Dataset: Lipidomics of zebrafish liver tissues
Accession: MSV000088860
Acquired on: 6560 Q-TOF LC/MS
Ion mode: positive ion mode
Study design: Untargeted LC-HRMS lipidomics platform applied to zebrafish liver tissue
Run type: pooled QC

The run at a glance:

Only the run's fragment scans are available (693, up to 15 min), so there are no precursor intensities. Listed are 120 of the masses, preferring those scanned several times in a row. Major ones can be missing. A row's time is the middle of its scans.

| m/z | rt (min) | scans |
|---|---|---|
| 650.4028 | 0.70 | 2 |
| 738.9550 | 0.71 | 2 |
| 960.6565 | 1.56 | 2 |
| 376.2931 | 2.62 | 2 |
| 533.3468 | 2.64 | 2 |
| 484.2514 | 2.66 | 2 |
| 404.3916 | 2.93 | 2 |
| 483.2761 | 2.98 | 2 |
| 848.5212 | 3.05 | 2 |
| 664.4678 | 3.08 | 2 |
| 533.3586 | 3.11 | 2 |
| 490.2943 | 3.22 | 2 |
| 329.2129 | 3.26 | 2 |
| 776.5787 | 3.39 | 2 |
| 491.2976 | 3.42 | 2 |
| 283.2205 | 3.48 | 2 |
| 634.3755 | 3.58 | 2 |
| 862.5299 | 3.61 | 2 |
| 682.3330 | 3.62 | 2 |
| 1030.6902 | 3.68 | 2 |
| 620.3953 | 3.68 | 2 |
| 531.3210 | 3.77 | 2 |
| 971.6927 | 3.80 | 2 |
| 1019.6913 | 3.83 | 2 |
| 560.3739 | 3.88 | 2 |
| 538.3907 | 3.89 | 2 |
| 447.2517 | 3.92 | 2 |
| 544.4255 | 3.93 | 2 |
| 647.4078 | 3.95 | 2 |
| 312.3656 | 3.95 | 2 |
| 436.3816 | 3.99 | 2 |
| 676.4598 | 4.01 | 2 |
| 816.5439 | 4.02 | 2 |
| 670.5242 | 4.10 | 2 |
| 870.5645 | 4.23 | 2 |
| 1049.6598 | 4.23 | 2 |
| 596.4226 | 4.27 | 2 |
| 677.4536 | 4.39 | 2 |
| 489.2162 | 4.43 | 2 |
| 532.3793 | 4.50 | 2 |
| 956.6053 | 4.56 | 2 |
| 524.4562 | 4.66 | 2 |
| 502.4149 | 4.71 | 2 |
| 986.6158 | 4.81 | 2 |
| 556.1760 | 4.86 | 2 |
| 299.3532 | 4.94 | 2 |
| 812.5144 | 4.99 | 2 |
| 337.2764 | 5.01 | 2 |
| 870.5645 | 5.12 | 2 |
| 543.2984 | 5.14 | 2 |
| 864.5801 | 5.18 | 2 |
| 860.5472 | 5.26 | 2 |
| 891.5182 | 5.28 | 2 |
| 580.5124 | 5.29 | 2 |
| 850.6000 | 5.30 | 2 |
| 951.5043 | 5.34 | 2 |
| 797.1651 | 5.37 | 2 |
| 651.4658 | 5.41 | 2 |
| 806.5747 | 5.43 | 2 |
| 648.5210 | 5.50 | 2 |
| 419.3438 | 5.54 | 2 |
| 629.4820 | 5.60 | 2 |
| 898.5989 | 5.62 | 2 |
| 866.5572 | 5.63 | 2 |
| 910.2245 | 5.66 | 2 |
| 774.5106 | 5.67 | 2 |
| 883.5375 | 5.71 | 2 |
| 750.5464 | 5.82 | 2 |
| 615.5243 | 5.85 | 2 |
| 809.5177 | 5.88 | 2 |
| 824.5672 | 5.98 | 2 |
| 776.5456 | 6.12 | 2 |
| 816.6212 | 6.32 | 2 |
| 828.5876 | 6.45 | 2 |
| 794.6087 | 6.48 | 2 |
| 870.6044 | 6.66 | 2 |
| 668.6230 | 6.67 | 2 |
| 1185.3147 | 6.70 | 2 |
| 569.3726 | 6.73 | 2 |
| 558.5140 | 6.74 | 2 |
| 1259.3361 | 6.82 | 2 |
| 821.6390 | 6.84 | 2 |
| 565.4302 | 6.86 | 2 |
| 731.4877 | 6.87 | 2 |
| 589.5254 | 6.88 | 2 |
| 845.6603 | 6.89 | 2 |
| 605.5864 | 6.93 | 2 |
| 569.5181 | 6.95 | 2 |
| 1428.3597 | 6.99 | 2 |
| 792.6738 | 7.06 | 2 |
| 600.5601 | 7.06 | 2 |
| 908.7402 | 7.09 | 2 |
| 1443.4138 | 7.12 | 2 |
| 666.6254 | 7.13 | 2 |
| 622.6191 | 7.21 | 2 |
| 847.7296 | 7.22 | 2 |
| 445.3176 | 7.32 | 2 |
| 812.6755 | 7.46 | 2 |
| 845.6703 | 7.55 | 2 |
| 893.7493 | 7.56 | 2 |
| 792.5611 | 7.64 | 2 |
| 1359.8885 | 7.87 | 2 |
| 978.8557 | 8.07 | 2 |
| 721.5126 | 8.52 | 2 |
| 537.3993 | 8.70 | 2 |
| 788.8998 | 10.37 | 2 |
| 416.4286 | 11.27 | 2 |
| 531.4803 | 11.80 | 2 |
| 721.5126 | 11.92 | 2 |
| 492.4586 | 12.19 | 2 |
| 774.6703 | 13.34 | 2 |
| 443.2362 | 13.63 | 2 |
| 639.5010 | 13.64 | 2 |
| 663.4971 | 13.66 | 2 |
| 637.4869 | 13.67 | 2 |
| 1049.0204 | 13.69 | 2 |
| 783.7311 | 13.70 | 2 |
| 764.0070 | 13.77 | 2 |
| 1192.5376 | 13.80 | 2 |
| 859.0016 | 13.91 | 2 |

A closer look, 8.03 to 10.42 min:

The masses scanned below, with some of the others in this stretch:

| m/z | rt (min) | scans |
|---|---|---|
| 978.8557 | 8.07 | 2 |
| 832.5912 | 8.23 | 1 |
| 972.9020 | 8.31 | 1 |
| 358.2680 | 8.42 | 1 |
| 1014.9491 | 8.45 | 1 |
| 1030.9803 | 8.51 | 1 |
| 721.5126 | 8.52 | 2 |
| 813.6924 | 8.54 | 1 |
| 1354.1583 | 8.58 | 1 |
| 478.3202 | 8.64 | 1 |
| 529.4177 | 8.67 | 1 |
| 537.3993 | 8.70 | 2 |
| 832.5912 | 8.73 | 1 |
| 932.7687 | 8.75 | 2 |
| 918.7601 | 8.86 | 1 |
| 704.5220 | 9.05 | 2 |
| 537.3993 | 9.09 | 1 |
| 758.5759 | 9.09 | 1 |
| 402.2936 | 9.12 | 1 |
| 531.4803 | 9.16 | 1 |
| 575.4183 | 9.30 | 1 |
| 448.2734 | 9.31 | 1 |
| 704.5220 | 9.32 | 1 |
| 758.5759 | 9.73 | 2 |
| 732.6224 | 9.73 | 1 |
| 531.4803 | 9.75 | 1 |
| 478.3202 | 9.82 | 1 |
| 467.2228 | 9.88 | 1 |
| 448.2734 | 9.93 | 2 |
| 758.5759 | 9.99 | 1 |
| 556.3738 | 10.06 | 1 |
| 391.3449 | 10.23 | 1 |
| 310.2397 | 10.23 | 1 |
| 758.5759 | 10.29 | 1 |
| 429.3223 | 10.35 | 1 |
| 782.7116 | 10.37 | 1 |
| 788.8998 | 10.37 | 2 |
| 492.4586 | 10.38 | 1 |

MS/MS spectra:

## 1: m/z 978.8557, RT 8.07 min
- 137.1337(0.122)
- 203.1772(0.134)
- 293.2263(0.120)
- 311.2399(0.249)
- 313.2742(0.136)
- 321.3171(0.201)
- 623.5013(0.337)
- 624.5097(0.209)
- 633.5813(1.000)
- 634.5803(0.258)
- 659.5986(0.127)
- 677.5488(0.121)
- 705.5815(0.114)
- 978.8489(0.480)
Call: Ion formula C63H112NO6+; adduct and structure open.
Peak formulas, by exact mass: 293.2263 C22H29+; 313.2742 C19H37O3+; 623.5013 C41H67O4+; 624.5097 C41H68O4+•; 633.5813 C41H77O4+; 634.5803 C40H76NO4+; 659.5986 C43H79O4+; 677.5488 C45H73O4+; 705.5815 C47H77O4+; 978.8489 C63H112NO6+ (precursor)

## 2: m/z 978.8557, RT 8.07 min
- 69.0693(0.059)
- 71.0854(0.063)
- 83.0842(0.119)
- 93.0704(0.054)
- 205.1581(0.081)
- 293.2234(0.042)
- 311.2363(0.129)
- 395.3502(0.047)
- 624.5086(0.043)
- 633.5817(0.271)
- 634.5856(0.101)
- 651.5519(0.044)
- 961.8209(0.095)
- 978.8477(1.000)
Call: Ion formula probably C63H112NO6+.
Peak formulas, by exact mass: 69.0693 C5H9+; 71.0854 C5H11+; 93.0704 C7H9+; 205.1581 C14H21O+; 311.2363 C22H31O+; 395.3502 C25H47O3+; 624.5086 C41H68O4+•; 633.5817 C41H77O4+; 651.5519 C40H75O6+; 961.8209 C63H109O6+ loss of NH3; 978.8477 C63H112NO6+ (precursor)

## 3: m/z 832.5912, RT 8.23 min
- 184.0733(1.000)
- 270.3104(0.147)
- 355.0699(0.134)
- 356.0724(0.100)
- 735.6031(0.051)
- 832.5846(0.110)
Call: phosphatidylcholine; PC 40:7; C48H82NO8P; [M+H]+.
Peak formulas, by exact mass: 184.0733 C5H15NO4P+; 832.5846 C48H83NO8P+ (precursor)

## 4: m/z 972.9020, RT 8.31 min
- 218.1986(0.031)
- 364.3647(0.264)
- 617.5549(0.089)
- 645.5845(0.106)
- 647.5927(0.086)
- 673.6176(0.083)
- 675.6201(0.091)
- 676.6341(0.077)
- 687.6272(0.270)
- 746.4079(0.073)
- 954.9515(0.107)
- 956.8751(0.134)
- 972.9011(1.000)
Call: Ion formula C62H118NO6+; adduct and structure open. Class: Glycerolipids.
Peak formulas, by exact mass: 645.5845 C42H77O4+; 647.5927 C42H79O4+; 687.6272 C45H83O4+; 956.8751 C62H116O6+•; 972.9011 C62H118NO6+ (precursor)

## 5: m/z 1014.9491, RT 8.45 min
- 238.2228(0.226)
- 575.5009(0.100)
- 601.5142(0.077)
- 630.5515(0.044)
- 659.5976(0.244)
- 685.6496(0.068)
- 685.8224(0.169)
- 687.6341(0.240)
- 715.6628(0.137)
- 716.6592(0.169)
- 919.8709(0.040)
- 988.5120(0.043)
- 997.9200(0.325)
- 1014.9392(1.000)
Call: Ion formula C65H124NO6+; adduct and structure open.
Peak formulas, by exact mass: 575.5009 C37H67O4+; 659.5976 C43H79O4+; 685.6496 C46H85O3+; 715.6628 C47H87O4+; 919.8709 C59H115O6+ loss of C6H9N; 997.9200 C65H121O6+ loss of NH3; 1014.9392 C65H124NO6+ (precursor)

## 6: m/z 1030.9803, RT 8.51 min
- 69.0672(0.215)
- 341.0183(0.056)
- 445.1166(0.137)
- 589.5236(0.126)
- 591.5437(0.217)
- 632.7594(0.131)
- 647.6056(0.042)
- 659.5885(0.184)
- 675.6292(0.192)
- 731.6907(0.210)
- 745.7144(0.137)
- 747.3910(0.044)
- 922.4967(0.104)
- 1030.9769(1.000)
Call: Ion formula probably C66H128NO6+.

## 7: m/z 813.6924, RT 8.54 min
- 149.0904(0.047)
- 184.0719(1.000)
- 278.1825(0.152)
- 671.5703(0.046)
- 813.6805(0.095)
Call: Level 3: SM 42:2;O2 | C47H93N2O6P | [M+H]+.
Peak formulas, by exact mass: 184.0719 C5H15NO4P+; 671.5703 C40H80O5P+ loss of C7H14N2O; 813.6805 C47H94N2O6P+ (precursor)

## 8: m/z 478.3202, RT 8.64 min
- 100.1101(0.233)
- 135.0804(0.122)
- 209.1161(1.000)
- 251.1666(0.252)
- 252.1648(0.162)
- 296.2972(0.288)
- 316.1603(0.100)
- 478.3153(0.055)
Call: Ion formula C27H44NO6+; adduct and structure open.
Peak formulas, by exact mass: 135.0804 C9H11O+; 209.1161 C12H17O3+; 251.1666 C18H21N+•; 478.3153 C27H44NO6+ (precursor)

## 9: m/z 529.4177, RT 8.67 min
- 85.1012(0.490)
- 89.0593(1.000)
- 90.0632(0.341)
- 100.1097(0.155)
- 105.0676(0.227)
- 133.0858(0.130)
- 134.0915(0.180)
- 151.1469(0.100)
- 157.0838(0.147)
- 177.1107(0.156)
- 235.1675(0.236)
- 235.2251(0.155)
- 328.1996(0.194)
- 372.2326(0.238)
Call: Likely formula C26H54O9 ([M+NH4]+, ion C26H58NO9+). What was isolated is the M+1 isotope of that ion.

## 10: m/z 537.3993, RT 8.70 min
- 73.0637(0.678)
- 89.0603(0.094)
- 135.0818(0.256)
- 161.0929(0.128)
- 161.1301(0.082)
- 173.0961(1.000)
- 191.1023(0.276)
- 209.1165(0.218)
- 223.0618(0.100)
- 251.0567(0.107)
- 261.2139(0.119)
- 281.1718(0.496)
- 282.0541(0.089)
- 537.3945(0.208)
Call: Ion formula probably C35H53O4+. This scan alone may not settle the call.
Peak formulas, by exact mass: 73.0637 C4H9O+; 173.0961 C12H13O+; 209.1165 C12H17O3+; 537.3945 C35H53O4+ (precursor)

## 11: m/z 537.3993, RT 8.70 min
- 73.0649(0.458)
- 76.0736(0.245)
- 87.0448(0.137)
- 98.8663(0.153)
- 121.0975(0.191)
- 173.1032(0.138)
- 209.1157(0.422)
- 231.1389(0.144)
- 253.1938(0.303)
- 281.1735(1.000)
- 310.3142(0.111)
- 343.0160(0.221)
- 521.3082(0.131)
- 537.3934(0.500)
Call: Ion formula probably C35H53O4+.
Peak formulas, by exact mass: 73.0649 C4H9O+; 87.0448 C4H7O2+; 209.1157 C12H17O3+; 231.1389 C15H19O2+; 253.1938 C19H25+; 281.1735 C16H25O4+; 537.3934 C35H53O4+ (precursor)

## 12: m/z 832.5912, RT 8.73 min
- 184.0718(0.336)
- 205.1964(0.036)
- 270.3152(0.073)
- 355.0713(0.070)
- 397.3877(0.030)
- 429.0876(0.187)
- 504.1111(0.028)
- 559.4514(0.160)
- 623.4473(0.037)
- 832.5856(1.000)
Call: Level 3: PC 40:7 | C48H82NO8P | [M+H]+.
Peak formulas, by exact mass: 270.3152 C18H40N+; 355.0713 C19H16O5P+; 832.5856 C48H83NO8P+ (precursor)

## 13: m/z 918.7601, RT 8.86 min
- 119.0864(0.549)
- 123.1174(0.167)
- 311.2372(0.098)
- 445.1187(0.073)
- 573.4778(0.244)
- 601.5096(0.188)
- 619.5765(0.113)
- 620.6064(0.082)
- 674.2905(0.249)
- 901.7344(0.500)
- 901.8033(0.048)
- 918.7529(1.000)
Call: Ion formula probably C59H100NO6+. Class: Glycerolipids.
Peak formulas, by exact mass: 119.0864 C9H11+; 123.1174 C9H15+; 311.2372 C22H31O+; 573.4778 C36H63NO4+•; 601.5096 C38H67NO4+•; 619.5765 C44H75O+; 918.7529 C59H100NO6+ (precursor)

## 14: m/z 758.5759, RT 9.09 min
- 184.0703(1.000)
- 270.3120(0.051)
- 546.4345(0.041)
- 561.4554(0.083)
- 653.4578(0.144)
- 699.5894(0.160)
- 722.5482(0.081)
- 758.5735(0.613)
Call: Ion formula C42H81NO8P+; adduct and structure open. This scan alone may not settle the call.

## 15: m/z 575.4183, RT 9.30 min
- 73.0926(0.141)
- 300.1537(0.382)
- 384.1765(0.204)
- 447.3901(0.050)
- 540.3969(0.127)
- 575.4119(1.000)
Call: Likely formula C29H60O9 ([M+Na]+, ion C29H60NaO9+). This ion alone may not settle the call.

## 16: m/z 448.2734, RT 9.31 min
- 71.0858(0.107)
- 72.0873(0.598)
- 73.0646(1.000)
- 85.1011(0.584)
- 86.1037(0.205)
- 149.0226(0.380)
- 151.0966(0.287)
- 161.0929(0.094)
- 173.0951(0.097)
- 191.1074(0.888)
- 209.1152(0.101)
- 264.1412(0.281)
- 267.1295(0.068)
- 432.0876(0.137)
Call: Fragments with one fitting formula: 85.1011 C6H13+, 71.0858 C5H11+. No formula scored well. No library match.

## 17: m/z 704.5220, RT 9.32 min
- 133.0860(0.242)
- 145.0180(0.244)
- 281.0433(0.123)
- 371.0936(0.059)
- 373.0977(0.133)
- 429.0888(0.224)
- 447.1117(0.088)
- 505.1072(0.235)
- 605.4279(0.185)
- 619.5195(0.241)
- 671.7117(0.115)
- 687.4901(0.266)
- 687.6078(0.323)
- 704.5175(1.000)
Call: Neutral losses: NH3 to 687.4901. No formula scored well. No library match.

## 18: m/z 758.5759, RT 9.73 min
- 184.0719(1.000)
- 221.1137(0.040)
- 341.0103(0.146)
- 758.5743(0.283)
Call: Likely formula C42H80NO8P ([M+H]+, ion C42H81NO8P+). Class: Glycerophospholipids.
Peak formulas, by exact mass: 184.0719 C5H15NO4P+; 758.5743 C42H81NO8P+ (precursor)

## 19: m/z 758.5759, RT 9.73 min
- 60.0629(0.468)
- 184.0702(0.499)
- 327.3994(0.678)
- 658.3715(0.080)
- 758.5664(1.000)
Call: Ion formula probably C42H81NO8P+.

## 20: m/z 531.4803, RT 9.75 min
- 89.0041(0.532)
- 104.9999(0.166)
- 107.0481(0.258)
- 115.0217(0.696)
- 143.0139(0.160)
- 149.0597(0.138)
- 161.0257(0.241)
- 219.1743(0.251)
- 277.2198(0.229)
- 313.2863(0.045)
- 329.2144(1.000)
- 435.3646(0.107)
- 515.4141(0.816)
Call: Ion formula probably C35H63O3+. This ion alone may not settle the call. Much of the strong signal is not assigned to this ion.

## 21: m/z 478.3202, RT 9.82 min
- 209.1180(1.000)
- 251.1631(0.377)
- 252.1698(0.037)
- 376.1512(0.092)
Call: Ion formula probably C27H44NO6+.
Peak formulas, by exact mass: 209.1180 C12H17O3+; 251.1631 C15H23O3+

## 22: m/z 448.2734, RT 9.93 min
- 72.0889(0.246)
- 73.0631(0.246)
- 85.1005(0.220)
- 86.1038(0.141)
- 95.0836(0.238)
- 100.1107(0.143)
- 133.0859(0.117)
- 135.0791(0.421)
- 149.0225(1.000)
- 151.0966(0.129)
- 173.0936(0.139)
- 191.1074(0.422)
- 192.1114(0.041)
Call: Ion formula probably C25H38NO6+.
Peak formulas, by exact mass: 85.1005 C6H13+; 149.0225 C8H5O3+; 151.0966 C6H15O4+; 191.1074 C12H15O2+
Candidates for C25H34O6 [M+NH4]+, with the chance of each: Budesonide, CCCC1OC2CC3C4CCC5=CC(=O)C=CC5(C)C4C(O)CC3(C)C2(C(=O)CO)O1 30%; something else 70%

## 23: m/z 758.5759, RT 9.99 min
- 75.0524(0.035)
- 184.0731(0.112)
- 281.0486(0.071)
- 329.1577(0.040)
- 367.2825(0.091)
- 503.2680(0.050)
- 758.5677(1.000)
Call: [M+H]+ of PC 34:2, C42H80NO8P (rule-based lipid annotation).
Peak formulas, by exact mass: 184.0731 C5H15NO4P+; 367.2825 C22H39O4+; 758.5677 C42H81NO8P+ (precursor)

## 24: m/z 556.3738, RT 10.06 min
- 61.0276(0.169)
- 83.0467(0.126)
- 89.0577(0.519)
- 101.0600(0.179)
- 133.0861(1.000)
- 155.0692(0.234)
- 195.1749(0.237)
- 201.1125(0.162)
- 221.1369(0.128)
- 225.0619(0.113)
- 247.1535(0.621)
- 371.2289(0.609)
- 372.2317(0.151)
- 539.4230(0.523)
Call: Fragments with one fitting formula: 101.0600 C5H9O2+, 61.0276 C2H5O2+. No formula scored well. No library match.

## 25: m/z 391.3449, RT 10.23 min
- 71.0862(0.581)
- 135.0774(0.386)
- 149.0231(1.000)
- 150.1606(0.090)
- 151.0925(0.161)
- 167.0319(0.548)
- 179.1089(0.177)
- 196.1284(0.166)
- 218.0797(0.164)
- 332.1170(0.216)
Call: Ion formula probably C22H47O5+. This spectrum alone may not be enough to confirm it.

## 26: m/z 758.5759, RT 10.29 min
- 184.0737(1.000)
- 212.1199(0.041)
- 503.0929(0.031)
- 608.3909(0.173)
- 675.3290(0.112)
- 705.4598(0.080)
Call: Level 3: PC 34:2 | C42H80NO8P | [M+H]+.
Peak formulas, by exact mass: 184.0737 C5H15NO4P+

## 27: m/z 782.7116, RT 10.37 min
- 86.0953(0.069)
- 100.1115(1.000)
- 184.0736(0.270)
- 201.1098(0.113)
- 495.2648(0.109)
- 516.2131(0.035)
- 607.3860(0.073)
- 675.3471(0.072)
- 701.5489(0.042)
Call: Fragments with one fitting formula: 100.1115 C6H14N+, 86.0953 C5H12N+. No formula scored well. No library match.

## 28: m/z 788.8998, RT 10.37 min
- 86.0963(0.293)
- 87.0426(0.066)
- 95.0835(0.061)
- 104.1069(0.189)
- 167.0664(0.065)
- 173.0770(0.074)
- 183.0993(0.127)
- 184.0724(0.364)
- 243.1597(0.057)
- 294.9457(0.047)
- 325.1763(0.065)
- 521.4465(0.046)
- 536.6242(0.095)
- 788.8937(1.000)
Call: Fragments with one fitting formula: 104.1069 C5H14NO+, 86.0963 C5H12N+. No formula scored well. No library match.

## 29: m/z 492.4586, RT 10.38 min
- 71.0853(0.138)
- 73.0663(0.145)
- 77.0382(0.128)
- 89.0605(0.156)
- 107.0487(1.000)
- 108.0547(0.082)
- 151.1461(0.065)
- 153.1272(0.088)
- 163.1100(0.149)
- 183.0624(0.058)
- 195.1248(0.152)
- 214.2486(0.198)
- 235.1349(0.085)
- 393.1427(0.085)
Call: Fragments with one fitting formula: 89.0605 C4H9O2+, 77.0382 C6H5+, 71.0853 C5H11+. No formula scored well. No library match.

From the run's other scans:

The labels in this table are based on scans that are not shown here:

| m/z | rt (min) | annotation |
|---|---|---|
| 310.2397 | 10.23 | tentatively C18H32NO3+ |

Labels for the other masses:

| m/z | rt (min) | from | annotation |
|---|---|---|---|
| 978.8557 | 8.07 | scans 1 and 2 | C63H112NO6+ |
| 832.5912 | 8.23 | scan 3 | PC 40:7, C48H82NO8P [M+H]+ |
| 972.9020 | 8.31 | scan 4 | C62H118NO6+ |
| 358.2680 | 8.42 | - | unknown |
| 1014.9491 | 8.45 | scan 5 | C65H124NO6+ |
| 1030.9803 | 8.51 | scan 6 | tentatively C66H128NO6+ |
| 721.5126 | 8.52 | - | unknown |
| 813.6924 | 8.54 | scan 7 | SM 42:2;O2, C47H93N2O6P [M+H]+ |
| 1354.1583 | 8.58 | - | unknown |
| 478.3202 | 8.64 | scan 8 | C27H44NO6+ |
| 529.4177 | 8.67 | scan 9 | perhaps an isotope peak of C26H58NO9+ |
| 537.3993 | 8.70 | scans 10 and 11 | tentatively C35H53O4+ |
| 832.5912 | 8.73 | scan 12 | PC 40:7, C48H82NO8P [M+H]+ |
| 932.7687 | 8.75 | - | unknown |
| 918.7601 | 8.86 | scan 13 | tentatively C59H100NO6+ |
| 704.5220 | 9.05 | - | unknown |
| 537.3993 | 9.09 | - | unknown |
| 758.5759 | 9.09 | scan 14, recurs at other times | probably C42H81NO8P+ (perhaps background, or a peak's tail) |
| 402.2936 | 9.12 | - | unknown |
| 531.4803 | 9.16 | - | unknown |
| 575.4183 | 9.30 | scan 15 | probably C29H60O9 [M+Na]+ |
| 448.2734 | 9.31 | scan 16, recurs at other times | unknown (perhaps background, or a peak's tail) |
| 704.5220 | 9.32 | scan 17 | unknown |
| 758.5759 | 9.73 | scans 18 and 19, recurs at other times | probably C42H80NO8P [M+H]+ (perhaps background, or a peak's tail) |
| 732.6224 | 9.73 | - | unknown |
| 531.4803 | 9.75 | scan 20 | tentatively C35H63O3+ (the spectrum may be mixed) |
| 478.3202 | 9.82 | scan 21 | tentatively C27H44NO6+ |
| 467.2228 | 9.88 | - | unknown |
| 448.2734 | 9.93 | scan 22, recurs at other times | tentatively C25H38NO6+ (perhaps background, or a peak's tail) |
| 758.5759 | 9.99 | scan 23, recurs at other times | PC 34:2, C42H80NO8P [M+H]+ (perhaps background, or a peak's tail) |
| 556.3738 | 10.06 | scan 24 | unknown |
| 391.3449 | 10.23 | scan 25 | tentatively C22H47O5+ |
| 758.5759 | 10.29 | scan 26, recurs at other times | PC 34:2, C42H80NO8P [M+H]+ (perhaps background, or a peak's tail) |
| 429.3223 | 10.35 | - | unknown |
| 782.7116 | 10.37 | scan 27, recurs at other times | unknown (perhaps background, or a peak's tail) |
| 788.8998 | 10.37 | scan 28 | unknown |
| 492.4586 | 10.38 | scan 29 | unknown |